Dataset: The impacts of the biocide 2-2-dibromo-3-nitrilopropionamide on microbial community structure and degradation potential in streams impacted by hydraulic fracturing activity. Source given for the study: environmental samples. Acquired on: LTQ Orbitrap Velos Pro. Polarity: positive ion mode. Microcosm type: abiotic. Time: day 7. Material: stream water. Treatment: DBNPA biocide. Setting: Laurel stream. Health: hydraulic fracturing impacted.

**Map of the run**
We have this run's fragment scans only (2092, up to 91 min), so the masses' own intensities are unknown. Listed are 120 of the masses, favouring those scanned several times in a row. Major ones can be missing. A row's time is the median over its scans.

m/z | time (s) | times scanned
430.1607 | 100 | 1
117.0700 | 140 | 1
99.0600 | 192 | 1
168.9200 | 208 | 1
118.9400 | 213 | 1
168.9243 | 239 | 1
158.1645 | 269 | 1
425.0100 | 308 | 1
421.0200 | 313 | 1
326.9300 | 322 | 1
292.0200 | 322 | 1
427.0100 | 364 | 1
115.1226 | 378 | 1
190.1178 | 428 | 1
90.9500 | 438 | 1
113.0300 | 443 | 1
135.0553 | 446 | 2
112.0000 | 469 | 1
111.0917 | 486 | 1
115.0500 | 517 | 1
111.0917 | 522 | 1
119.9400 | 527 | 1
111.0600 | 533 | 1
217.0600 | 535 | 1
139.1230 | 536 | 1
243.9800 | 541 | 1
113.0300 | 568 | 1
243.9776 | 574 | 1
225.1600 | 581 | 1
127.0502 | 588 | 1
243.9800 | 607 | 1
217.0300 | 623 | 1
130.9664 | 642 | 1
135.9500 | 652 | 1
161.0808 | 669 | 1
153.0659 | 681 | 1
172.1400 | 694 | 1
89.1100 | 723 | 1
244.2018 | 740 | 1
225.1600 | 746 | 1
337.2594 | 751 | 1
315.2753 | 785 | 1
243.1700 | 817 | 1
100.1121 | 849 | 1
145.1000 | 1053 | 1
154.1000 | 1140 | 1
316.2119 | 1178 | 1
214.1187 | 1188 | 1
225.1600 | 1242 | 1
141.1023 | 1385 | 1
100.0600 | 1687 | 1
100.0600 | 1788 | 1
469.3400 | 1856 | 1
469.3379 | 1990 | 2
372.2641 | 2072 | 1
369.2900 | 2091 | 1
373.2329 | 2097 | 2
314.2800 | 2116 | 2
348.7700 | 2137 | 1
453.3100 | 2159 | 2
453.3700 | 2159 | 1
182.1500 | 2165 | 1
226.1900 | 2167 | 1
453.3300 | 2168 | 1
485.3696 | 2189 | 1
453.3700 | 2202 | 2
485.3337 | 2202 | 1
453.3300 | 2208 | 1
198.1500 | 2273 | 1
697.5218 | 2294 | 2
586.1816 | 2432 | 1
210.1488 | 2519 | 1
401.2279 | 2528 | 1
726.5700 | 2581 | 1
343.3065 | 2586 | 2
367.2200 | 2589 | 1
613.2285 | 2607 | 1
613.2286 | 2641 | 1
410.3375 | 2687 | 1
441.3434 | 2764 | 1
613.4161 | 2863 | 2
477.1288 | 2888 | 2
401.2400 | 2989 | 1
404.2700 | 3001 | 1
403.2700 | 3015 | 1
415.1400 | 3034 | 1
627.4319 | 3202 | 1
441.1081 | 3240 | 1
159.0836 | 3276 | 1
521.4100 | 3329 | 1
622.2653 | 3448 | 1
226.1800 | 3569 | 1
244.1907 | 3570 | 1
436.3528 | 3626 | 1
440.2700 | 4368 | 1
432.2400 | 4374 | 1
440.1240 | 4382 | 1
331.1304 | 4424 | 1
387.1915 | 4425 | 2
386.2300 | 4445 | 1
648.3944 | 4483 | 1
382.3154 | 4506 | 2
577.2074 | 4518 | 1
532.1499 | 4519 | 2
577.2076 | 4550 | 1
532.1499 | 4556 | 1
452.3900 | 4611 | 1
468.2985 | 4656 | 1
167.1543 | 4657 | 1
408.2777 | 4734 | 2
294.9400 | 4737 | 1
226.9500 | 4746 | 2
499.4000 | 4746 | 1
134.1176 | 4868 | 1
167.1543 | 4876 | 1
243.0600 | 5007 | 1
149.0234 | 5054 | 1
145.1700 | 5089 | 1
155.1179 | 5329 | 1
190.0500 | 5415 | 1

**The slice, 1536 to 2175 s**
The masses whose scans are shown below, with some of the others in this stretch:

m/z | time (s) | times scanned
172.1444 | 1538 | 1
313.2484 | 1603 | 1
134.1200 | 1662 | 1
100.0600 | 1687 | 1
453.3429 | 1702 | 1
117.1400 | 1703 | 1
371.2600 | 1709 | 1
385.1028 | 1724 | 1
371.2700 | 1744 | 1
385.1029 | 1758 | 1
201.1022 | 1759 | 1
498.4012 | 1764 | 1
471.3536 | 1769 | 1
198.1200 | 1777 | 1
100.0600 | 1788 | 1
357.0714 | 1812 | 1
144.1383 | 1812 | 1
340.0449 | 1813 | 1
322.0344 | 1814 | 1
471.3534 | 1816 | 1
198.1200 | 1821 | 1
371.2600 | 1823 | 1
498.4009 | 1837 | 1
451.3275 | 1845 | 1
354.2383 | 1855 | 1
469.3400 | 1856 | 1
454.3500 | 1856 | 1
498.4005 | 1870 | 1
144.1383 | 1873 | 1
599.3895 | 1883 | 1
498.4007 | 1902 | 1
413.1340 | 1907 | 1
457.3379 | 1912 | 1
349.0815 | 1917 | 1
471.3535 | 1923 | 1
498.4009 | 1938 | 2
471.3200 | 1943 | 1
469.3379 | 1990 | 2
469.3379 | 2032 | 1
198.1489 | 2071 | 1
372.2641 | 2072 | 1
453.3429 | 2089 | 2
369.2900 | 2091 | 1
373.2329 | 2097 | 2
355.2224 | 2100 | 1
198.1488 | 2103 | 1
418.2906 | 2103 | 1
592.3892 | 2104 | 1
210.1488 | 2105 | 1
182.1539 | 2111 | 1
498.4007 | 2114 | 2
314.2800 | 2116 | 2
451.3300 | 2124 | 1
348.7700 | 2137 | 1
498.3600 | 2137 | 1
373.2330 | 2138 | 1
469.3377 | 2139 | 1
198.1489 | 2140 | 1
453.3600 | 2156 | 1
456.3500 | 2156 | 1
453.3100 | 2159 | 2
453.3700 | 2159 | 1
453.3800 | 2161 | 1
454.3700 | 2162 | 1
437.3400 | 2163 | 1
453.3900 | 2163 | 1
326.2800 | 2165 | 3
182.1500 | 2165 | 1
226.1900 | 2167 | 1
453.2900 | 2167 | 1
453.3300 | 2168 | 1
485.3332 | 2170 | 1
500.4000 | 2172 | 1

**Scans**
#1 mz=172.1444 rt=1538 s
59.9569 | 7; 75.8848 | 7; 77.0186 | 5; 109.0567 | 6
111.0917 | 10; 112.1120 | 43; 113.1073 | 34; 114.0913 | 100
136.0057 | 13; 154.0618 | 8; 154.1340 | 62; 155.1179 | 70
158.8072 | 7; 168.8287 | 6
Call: C8H18N3O+; most likely C8H17N3O as [M+H]+. No structure assigned. Confidence 0.87.
Assigned peaks: 155.1179 C8H15N2O+; 154.1340 C8H16N3+; 114.0913 C6H12NO+; 113.1073 C6H13N2+; 112.1120 C7H14N+; 111.0917 C6H11N2+
Structure candidates for C8H17N3O [M+H]+, most likely first: CC(=N)NCCCCNC(C)=O (in silico), p=0.12; 2-(6-oxoheptyl)guanidine, CC(=O)CCCCCN=C(N)N, p=0.03; none of these, p=0.85

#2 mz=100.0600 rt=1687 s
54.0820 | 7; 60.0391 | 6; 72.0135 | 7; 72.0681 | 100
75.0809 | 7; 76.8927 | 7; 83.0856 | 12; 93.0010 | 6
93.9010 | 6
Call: Formula: undetermined. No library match.

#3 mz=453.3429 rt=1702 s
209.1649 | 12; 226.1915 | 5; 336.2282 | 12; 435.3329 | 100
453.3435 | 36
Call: [M+H]+ of C24H44N4O4; best candidate, uncertain: O=C1CCCCC(=O)NCCCCCCNC(=O)CCCCC(=O)NCCCCCCN1. Confidence 0.64.
Assigned peaks: 453.3435 C24H45N4O4+ (precursor); 435.3329 C24H43N4O3+; 336.2282 C18H30N3O3+; 226.1915 C12H24N3O+; 209.1649 C12H21N2O+
Structure candidates for C24H44N4O4 [M+H]+, most likely first: O=C1CCCCC(=O)NCCCCCCNC(=O)CCCCC(=O)NCCCCCCN1, p=0.64; O=C1CCCCCNC(=O)CCCCCNC(=O)CCCCCNC(=O)CCCCCN1, p=0.08; none of these, p=0.28

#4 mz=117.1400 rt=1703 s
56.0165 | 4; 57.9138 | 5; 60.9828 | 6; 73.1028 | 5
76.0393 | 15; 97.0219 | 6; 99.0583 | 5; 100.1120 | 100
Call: Small ions: 100.1120 C6H14N+. Formula: undetermined. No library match.

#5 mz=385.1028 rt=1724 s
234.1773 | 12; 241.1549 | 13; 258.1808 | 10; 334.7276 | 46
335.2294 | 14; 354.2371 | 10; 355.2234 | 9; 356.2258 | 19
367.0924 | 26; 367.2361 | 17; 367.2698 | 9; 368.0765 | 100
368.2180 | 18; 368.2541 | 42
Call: Losses from the precursor: NH3 to 368.0765, H2O to 367.0924. Formula: undetermined. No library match.

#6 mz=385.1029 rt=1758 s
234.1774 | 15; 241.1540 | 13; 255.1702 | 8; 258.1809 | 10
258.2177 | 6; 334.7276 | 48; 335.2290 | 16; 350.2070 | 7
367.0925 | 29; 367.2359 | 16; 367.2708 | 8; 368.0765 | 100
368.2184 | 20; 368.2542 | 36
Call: Losses from the precursor: NH3 to 368.0765, H2O to 367.0925. Formula: undetermined. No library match.

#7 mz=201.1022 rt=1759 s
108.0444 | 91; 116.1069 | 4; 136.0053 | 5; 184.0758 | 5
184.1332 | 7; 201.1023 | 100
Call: Best ion formula, uncertain: C12H13N2O+. The call may need more than this one scan. Confidence 0.62.
Assigned peaks: 201.1023 C12H13N2O+ (precursor); 184.0758 C12H10NO+; 108.0444 C6H6NO+
Structure candidates for C12H12N2O [M+H]+, most likely first: 4,4`-Oxydianiline, Nc1ccc(Oc2ccc(N)cc2)cc1, p=0.27; none of these, p=0.73

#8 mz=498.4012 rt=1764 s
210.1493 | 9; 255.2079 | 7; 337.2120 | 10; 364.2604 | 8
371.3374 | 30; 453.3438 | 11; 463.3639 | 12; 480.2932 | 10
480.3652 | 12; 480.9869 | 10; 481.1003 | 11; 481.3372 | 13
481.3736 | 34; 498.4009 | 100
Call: Losses from the precursor: NH3 to 481.3736, H2O + NH3 to 463.3639, C2H7N to 453.3438. Formula: undetermined. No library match.

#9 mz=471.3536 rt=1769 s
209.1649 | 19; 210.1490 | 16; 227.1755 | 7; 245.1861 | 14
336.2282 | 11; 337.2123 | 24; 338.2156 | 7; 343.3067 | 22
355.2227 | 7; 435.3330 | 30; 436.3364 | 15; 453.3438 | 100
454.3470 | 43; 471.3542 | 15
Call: Likely NCCCCCCNC(=O)CCCCC(=O)NCCCCCCNC(=O)CCCCC(=O)O (C24H46N4O5, [M+H]+). Confidence 0.73. Class: Fatty Acyls.
Assigned peaks: 471.3542 C24H47N4O5+ (precursor); 453.3438 C24H45N4O4+; 435.3330 C24H43N4O3+; 355.2227 C18H31N2O5+ from *C(=O)CCCCC(=O)NCCCCCCNC(=O)CCCCC(=O)O; 343.3067 C18H39N4O2+ from *NCCCCCCNC(=O)CCCCC(=O)NCCCCCCN; 336.2282 C20H32O4+•; 245.1861 C12H25N2O3+ from *NCCCCCCNC(=O)CCCCC(=O)O; 227.1755 C12H23N2O2+ from *C(=O)CCCCC(=O)NCCCCCCN; 210.1490 C12H20NO2+; 209.1649 C12H21N2O+
Structure candidates for C24H46N4O5 [M+H]+, most likely first: NCCCCCCNC(=O)CCCCC(=O)NCCCCCCNC(=O)CCCCC(=O)O, p=0.73; none of these, p=0.27

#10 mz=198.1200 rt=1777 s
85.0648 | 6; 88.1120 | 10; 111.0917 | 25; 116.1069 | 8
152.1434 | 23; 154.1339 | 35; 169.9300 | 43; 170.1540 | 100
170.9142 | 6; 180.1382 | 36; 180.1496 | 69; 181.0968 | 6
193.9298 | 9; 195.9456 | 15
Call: Small ions: 152.1434 C10H18N+, 88.1120 C5H14N+. Formula: undetermined. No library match.

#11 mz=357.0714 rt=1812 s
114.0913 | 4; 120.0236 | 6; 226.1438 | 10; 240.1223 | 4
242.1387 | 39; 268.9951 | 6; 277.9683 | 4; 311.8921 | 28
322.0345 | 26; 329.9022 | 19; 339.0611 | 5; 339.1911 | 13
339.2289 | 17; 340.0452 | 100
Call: Losses from the precursor: NH3 to 340.0452, H2O + NH3 to 322.0345. Formula: undetermined. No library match.

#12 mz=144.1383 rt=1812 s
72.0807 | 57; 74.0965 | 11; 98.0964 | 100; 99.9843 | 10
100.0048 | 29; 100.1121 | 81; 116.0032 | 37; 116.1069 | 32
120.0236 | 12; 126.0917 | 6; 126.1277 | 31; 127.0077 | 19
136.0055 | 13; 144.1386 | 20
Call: C8H18NO+; most likely C8H17NO as [M+H]+. No structure assigned. Confidence 0.88.
Assigned peaks: 144.1386 C8H18NO+ (precursor); 126.1277 C8H16N+; 116.1069 C6H14NO+; 100.1121 C6H14N+; 98.0964 C6H12N+; 74.0965 C4H12N+; 72.0807 C4H10N+

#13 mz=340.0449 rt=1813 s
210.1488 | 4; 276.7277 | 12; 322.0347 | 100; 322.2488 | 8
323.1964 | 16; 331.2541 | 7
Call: Losses from the precursor: H2O to 322.0347. Tentative formulas, best first: C17H10NO7+ 0.43; C9H16N3O7P2+ 0.35. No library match.

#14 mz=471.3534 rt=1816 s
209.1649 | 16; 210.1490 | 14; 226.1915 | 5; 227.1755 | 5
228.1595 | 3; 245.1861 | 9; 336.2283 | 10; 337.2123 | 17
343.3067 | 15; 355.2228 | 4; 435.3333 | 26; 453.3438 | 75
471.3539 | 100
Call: Likely NCCCCCCNC(=O)CCCCC(=O)NCCCCCCNC(=O)CCCCC(=O)O (C24H46N4O5, [M+H]+). Confidence 0.75.
Assigned peaks: 471.3539 C24H47N4O5+ (precursor); 453.3438 C24H45N4O4+; 435.3333 C24H43N4O3+; 355.2228 C18H31N2O5+ from *C(=O)CCCCC(=O)NCCCCCCNC(=O)CCCCC(=O)O; 343.3067 C18H39N4O2+ from *NCCCCCCNC(=O)CCCCC(=O)NCCCCCCN; 336.2283 C20H32O4+•; 245.1861 C12H25N2O3+ from *NCCCCCCNC(=O)CCCCC(=O)O; 228.1595 C12H22NO3+ from *CCCCCCNC(=O)CCCCC(=O)O; 227.1755 C12H23N2O2+ from *C(=O)CCCCC(=O)NCCCCCCN; 226.1915 C12H24N3O+; 210.1490 C12H20NO2+; 209.1649 C12H21N2O+
Structure candidates for C24H46N4O5 [M+H]+, most likely first: NCCCCCCNC(=O)CCCCC(=O)NCCCCCCNC(=O)CCCCC(=O)O, p=0.75; none of these, p=0.25

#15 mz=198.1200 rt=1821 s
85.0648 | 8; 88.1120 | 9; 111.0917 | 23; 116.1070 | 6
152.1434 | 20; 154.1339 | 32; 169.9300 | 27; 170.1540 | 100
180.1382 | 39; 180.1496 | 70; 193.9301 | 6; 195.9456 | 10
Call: Small ions: 152.1434 C10H18N+, 88.1120 C5H14N+. Formula: undetermined. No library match.

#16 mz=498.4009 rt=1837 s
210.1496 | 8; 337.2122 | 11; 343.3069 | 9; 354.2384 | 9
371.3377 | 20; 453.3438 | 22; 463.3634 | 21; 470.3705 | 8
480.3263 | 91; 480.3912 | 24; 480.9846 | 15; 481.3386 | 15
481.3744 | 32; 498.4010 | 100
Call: Best ion formula, uncertain: C26H52N5O4+. Confidence 0.55.
Assigned peaks: 498.4010 C26H52N5O4+ (precursor); 481.3744 C26H49N4O4+; 480.3912 C26H50N5O3+; 470.3705 C24H48N5O4+; 463.3634 C26H47N4O3+; 453.3438 C24H45N4O4+; 371.3377 C20H43N4O2+; 354.2384 C18H32N3O4+; 343.3069 C18H39N4O2+; 210.1496 C12H20NO2+

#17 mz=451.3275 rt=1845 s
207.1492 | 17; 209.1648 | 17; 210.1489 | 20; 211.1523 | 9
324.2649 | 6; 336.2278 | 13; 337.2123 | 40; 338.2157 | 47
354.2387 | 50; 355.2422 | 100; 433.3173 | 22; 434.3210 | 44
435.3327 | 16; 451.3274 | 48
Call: C24H43N4O4+; most likely C24H42N4O4 as [M+H]+. No structure assigned.

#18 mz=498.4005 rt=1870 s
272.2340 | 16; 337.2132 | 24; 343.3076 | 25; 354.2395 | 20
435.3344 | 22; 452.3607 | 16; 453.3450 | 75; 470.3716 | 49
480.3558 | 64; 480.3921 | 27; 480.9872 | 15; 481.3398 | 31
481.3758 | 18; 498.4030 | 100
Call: Best ion formula, uncertain: C26H52N5O4+. Confidence 0.55.
Assigned peaks: 498.4030 C26H52N5O4+ (precursor); 481.3758 C26H49N4O4+; 480.3921 C26H50N5O3+; 470.3716 C24H48N5O4+; 453.3450 C24H45N4O4+; 452.3607 C24H46N5O3+; 435.3344 C24H43N4O3+; 354.2395 C18H32N3O4+; 343.3076 C18H39N4O2+; 272.2340 C14H30N3O2+

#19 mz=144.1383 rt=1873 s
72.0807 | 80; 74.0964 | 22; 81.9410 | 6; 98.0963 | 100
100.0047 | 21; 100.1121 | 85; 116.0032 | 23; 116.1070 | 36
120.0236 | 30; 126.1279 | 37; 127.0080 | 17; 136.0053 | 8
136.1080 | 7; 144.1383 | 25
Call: C8H18NO+; most likely C8H17NO as [M+H]+. No structure assigned. Confidence 0.88.
Assigned peaks: 144.1383 C8H18NO+ (precursor); 126.1279 C8H16N+; 116.1070 C6H14NO+; 100.1121 C6H14N+; 98.0963 C6H12N+; 74.0964 C4H12N+; 72.0807 C4H10N+
Structure candidates for C8H17NO [M+H]+, most likely first: 3-(diethylamino)butan-2-one, CCN(CC)C(C)C(C)=O, p=0.13; none of these, p=0.87

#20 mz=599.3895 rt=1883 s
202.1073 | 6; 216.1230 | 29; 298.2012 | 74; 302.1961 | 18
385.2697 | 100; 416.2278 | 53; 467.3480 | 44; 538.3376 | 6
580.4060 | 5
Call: Losses from the precursor: C5H8O4 to 467.3480. Tentative formulas, best first: C31H55N2O9+ 0.31. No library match.

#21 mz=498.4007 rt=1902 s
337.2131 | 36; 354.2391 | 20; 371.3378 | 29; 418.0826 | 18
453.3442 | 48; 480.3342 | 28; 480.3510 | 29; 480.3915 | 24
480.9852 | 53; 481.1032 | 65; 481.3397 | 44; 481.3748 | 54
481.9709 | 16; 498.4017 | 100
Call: Ion formula C26H52N5O4+; adduct and structure open. A better scan would help confirm this.

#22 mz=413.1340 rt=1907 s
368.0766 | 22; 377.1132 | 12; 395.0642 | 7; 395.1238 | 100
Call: Losses from the precursor: H2O to 395.1238, 2 H2O to 377.1132, C2H7N to 368.0766. Tentative formulas, best first: C21H21N2O7+ 0.65. The first would be C21H20N2O7 as [M+H]+. If C21H21N2O7+: fragment formulas: 395.1238 C21H19N2O6+, 377.1132 C21H17N2O5+, 368.0766 C19H14NO7+. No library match.

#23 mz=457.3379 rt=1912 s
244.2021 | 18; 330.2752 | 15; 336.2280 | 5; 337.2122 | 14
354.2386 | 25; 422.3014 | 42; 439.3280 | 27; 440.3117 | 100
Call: C23H45N4O5+; most likely C23H44N4O5 as [M+H]+. No structure assigned. Confidence 0.90.
Assigned peaks: 440.3117 C23H42N3O5+; 439.3280 C23H43N4O4+; 422.3014 C23H40N3O4+; 354.2386 C18H32N3O4+; 330.2752 C17H36N3O3+; 244.2021 C12H26N3O2+

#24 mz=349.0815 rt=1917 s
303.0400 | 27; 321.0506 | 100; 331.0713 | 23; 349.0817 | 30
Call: Losses from the precursor: H2O to 331.0713, C2H4 to 321.0506, C2H6O to 303.0400. Tentative formulas, best first: C19H13N2O5+ 0.70; C17H18O6P+ 0.13; C11H17N4O7S+ 0.09. The first would be C19H12N2O5 as [M+H]+. If C19H13N2O5+: assigned product ions: 331.0713 C19H11N2O4+, 321.0506 C17H9N2O5+. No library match.

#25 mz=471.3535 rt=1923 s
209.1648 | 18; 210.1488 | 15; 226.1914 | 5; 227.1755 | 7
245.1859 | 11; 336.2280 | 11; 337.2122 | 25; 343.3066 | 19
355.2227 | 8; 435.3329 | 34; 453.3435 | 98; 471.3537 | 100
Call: Likely NCCCCCCNC(=O)CCCCC(=O)NCCCCCCNC(=O)CCCCC(=O)O (C24H46N4O5, [M+H]+). Confidence 0.75. Class: Fatty Acyls.
Assigned peaks: 471.3537 C24H47N4O5+ (precursor); 453.3435 C24H45N4O4+; 435.3329 C24H43N4O3+; 355.2227 C18H31N2O5+ from *C(=O)CCCCC(=O)NCCCCCCNC(=O)CCCCC(=O)O; 343.3066 C18H39N4O2+ from *NCCCCCCNC(=O)CCCCC(=O)NCCCCCCN; 336.2280 C20H32O4+•; 245.1859 C12H25N2O3+ from *NCCCCCCNC(=O)CCCCC(=O)O; 227.1755 C12H23N2O2+ from *C(=O)CCCCC(=O)NCCCCCCN; 226.1914 C12H24N3O+; 210.1488 C12H20NO2+; 209.1648 C12H21N2O+
Structure candidates for C24H46N4O5 [M+H]+, most likely first: NCCCCCCNC(=O)CCCCC(=O)NCCCCCCNC(=O)CCCCC(=O)O, p=0.75; none of these, p=0.25

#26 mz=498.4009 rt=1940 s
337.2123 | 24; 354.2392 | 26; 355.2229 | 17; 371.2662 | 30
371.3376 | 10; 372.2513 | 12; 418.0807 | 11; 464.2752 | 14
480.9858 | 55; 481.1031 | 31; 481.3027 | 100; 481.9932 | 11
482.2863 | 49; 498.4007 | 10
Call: Best ion formula, uncertain: C26H52N5O4+. Much of the strong signal is not assigned to this ion.

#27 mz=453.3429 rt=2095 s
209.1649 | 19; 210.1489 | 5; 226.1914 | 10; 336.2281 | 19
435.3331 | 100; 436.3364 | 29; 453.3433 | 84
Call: [M+H]+ of C24H44N4O4; best candidate, uncertain: O=C1CCCCC(=O)NCCCCCCNC(=O)CCCCC(=O)NCCCCCCN1. Confidence 0.65. Class: Lactams.
Assigned peaks: 453.3433 C24H45N4O4+ (precursor); 435.3331 C24H43N4O3+; 336.2281 C18H30N3O3+; 226.1914 C12H24N3O+; 210.1489 C12H20NO2+; 209.1649 C12H21N2O+
Structure candidates for C24H44N4O4 [M+H]+, most likely first: O=C1CCCCC(=O)NCCCCCCNC(=O)CCCCC(=O)NCCCCCCN1, p=0.65; O=C1CCCCCNC(=O)CCCCCNC(=O)CCCCCNC(=O)CCCCCN1, p=0.08; none of these, p=0.27

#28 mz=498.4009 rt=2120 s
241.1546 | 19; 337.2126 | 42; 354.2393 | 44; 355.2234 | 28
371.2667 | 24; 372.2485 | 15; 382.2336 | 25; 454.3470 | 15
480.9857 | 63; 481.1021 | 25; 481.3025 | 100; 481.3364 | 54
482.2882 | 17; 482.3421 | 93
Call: Best ion formula, uncertain: C26H52N5O4+. A better scan would help confirm this. Much of the strong signal is not assigned to this ion.

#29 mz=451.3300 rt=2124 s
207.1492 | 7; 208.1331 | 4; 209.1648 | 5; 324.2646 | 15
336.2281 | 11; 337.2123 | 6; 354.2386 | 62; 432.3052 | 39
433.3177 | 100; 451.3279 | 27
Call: Best ion formula, uncertain: C24H43N4O4+. Confidence 0.61.
Assigned peaks: 451.3279 C24H43N4O4+ (precursor); 433.3177 C24H41N4O3+; 354.2386 C18H32N3O4+; 337.2123 C18H29N2O4+; 336.2281 C18H30N3O3+; 324.2646 C18H34N3O2+; 209.1648 C12H21N2O+; 208.1331 C12H18NO2+; 207.1492 C12H19N2O+
Structure candidates for C24H42N4O4 [M+H]+, most likely first: O=C1CCCCC(=O)NCCCCCCNC(=O)CCCCC(=O)NCCCCC=CN1 (in silico), p=0.12; none of these, p=0.88

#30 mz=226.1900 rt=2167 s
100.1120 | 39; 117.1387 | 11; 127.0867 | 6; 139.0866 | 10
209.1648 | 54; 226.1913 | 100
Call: Formula only (level 4): C12H23N3O, [M+H]+.
Assigned peaks: 226.1913 C12H24N3O+ (precursor); 209.1648 C12H21N2O+; 139.0866 C7H11N2O+; 127.0867 C6H11N2O+; 117.1387 C6H17N2+; 100.1120 C6H14N+

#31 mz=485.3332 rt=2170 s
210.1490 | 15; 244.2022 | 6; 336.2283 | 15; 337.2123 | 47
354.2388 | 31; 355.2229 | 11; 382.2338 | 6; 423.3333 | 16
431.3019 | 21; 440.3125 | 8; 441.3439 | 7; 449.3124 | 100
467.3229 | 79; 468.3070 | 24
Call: C24H45N4O6+; most likely C24H44N4O6 as [M+H]+. No structure assigned. Confidence 0.96.
Assigned peaks: 468.3070 C24H42N3O6+; 467.3229 C24H43N4O5+; 449.3124 C24H41N4O4+; 441.3439 C23H45N4O4+; 440.3125 C23H42N3O5+; 431.3019 C24H39N4O3+; 423.3333 C23H43N4O3+; 382.2338 C19H32N3O5+; 355.2229 C18H31N2O5+; 354.2388 C18H32N3O4+; 337.2123 C18H29N2O4+; 336.2283 C18H30N3O3+; 244.2022 C12H26N3O2+; 210.1490 C12H20NO2+

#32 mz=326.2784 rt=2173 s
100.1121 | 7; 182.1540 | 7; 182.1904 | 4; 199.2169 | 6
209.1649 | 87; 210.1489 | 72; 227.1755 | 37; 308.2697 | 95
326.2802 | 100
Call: Ion formula C18H36N3O2+; adduct and structure open. Confidence 0.99.
Assigned peaks: 326.2802 C18H36N3O2+ (precursor); 308.2697 C18H34N3O+; 227.1755 C12H23N2O2+; 210.1489 C12H20NO2+; 209.1649 C12H21N2O+; 199.2169 C12H27N2+; 182.1904 C12H24N+; 182.1540 C11H20NO+; 100.1121 C6H14N+
Structure candidates for C18H35N3O2 [M+H]+, most likely first: O=C1CCCCC(=O)NCCCCCCNCCCCCCN1 (in silico), p=0.14; none of these, p=0.86

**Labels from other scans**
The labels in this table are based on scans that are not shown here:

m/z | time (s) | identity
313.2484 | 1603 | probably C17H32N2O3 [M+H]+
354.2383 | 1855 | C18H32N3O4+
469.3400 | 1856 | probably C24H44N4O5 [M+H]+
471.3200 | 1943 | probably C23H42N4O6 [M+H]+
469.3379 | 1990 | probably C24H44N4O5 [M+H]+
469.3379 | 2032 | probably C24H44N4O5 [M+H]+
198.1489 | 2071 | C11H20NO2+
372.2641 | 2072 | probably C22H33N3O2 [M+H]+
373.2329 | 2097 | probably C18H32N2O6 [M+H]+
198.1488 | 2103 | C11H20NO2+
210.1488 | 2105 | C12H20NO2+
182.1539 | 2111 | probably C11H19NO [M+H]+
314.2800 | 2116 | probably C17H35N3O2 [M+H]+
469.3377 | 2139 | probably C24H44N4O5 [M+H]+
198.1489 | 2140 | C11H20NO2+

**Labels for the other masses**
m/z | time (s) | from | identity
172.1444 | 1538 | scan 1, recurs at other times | probably C8H17N3O [M+H]+ (perhaps background, or a peak's tail)
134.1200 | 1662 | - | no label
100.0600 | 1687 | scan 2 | no label
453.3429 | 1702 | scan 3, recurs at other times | tentatively O=C1CCCCC(=O)NCCCCCCNC(=O)CCCCC(=O)NCCCCCCN1, C24H44N4O4 [M+H]+, usually a lab contaminant (perhaps background, or a peak's tail)
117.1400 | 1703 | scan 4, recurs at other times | no label (perhaps background, or a peak's tail)
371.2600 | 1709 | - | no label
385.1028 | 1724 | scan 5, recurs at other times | no label (perhaps background, or a peak's tail)
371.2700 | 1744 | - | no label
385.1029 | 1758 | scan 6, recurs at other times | no label (perhaps background, or a peak's tail)
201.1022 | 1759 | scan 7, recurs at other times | tentatively C12H13N2O+ (perhaps background, or a peak's tail)
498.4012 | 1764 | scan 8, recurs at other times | no label (perhaps background, or a peak's tail)
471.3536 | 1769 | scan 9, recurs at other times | likely NCCCCCCNC(=O)CCCCC(=O)NCCCCCCNC(=O)CCCCC(=O)O, C24H46N4O5 [M+H]+, usually a lab contaminant (perhaps background, or a peak's tail)
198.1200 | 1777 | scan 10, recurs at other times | no label (perhaps background, or a peak's tail)
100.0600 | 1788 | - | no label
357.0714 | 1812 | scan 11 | no label
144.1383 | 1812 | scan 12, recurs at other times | probably C8H17NO [M+H]+ (perhaps background, or a peak's tail)
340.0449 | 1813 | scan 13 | no label
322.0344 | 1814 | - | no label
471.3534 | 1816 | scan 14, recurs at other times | likely NCCCCCCNC(=O)CCCCC(=O)NCCCCCCNC(=O)CCCCC(=O)O, C24H46N4O5 [M+H]+, usually a lab contaminant (perhaps background, or a peak's tail)
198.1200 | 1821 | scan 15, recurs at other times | no label (perhaps background, or a peak's tail)
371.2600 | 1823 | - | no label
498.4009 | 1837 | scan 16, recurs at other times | tentatively C26H52N5O4+ (perhaps background, or a peak's tail)
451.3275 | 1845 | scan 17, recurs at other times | probably C24H42N4O4 [M+H]+ (perhaps background, or a peak's tail)
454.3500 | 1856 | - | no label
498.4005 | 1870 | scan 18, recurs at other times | tentatively C26H52N5O4+ (perhaps background, or a peak's tail)
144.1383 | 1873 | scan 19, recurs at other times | probably C8H17NO [M+H]+ (perhaps background, or a peak's tail)
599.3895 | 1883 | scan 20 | no label
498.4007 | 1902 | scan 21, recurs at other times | probably C26H52N5O4+ (perhaps background, or a peak's tail)
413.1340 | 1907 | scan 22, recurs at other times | no label (perhaps background, or a peak's tail)
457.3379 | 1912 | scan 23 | probably C23H44N4O5 [M+H]+
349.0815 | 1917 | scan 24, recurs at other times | no label (perhaps background, or a peak's tail)
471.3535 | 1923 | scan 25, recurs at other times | likely NCCCCCCNC(=O)CCCCC(=O)NCCCCCCNC(=O)CCCCC(=O)O, C24H46N4O5 [M+H]+, usually a lab contaminant (perhaps background, or a peak's tail)
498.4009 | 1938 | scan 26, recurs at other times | tentatively C26H52N5O4+ (the spectrum may be mixed) (perhaps background, or a peak's tail)
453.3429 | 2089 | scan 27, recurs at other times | tentatively O=C1CCCCC(=O)NCCCCCCNC(=O)CCCCC(=O)NCCCCCCN1, C24H44N4O4 [M+H]+, usually a lab contaminant (perhaps background, or a peak's tail)
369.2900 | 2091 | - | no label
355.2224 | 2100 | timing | probably [M+H-H2O]+ of the molecule that gives 373.2329 (C18H32N2O6)
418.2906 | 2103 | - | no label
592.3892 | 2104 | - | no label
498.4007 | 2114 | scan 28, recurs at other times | tentatively C26H52N5O4+ (the spectrum may be mixed) (perhaps background, or a peak's tail)
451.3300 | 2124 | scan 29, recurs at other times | tentatively C24H43N4O4+ (perhaps background, or a peak's tail)
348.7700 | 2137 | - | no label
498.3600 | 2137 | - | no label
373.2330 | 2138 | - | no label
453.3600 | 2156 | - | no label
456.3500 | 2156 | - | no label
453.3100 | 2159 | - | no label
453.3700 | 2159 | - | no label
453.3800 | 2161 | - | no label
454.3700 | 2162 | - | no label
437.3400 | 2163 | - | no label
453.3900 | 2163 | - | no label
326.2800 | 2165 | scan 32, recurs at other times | C18H36N3O2+ (perhaps background, or a peak's tail)
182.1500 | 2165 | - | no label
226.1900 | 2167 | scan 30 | probably C12H23N3O [M+H]+
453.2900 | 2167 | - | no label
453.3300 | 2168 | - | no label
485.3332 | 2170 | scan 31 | probably C24H44N4O6 [M+H]+
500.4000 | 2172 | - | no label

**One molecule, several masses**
- At 2097 s, 2 masses probably come from one molecule, C18H32N2O6: 373.2329 [M+H]+ and 355.2224 [M+H-H2O]+.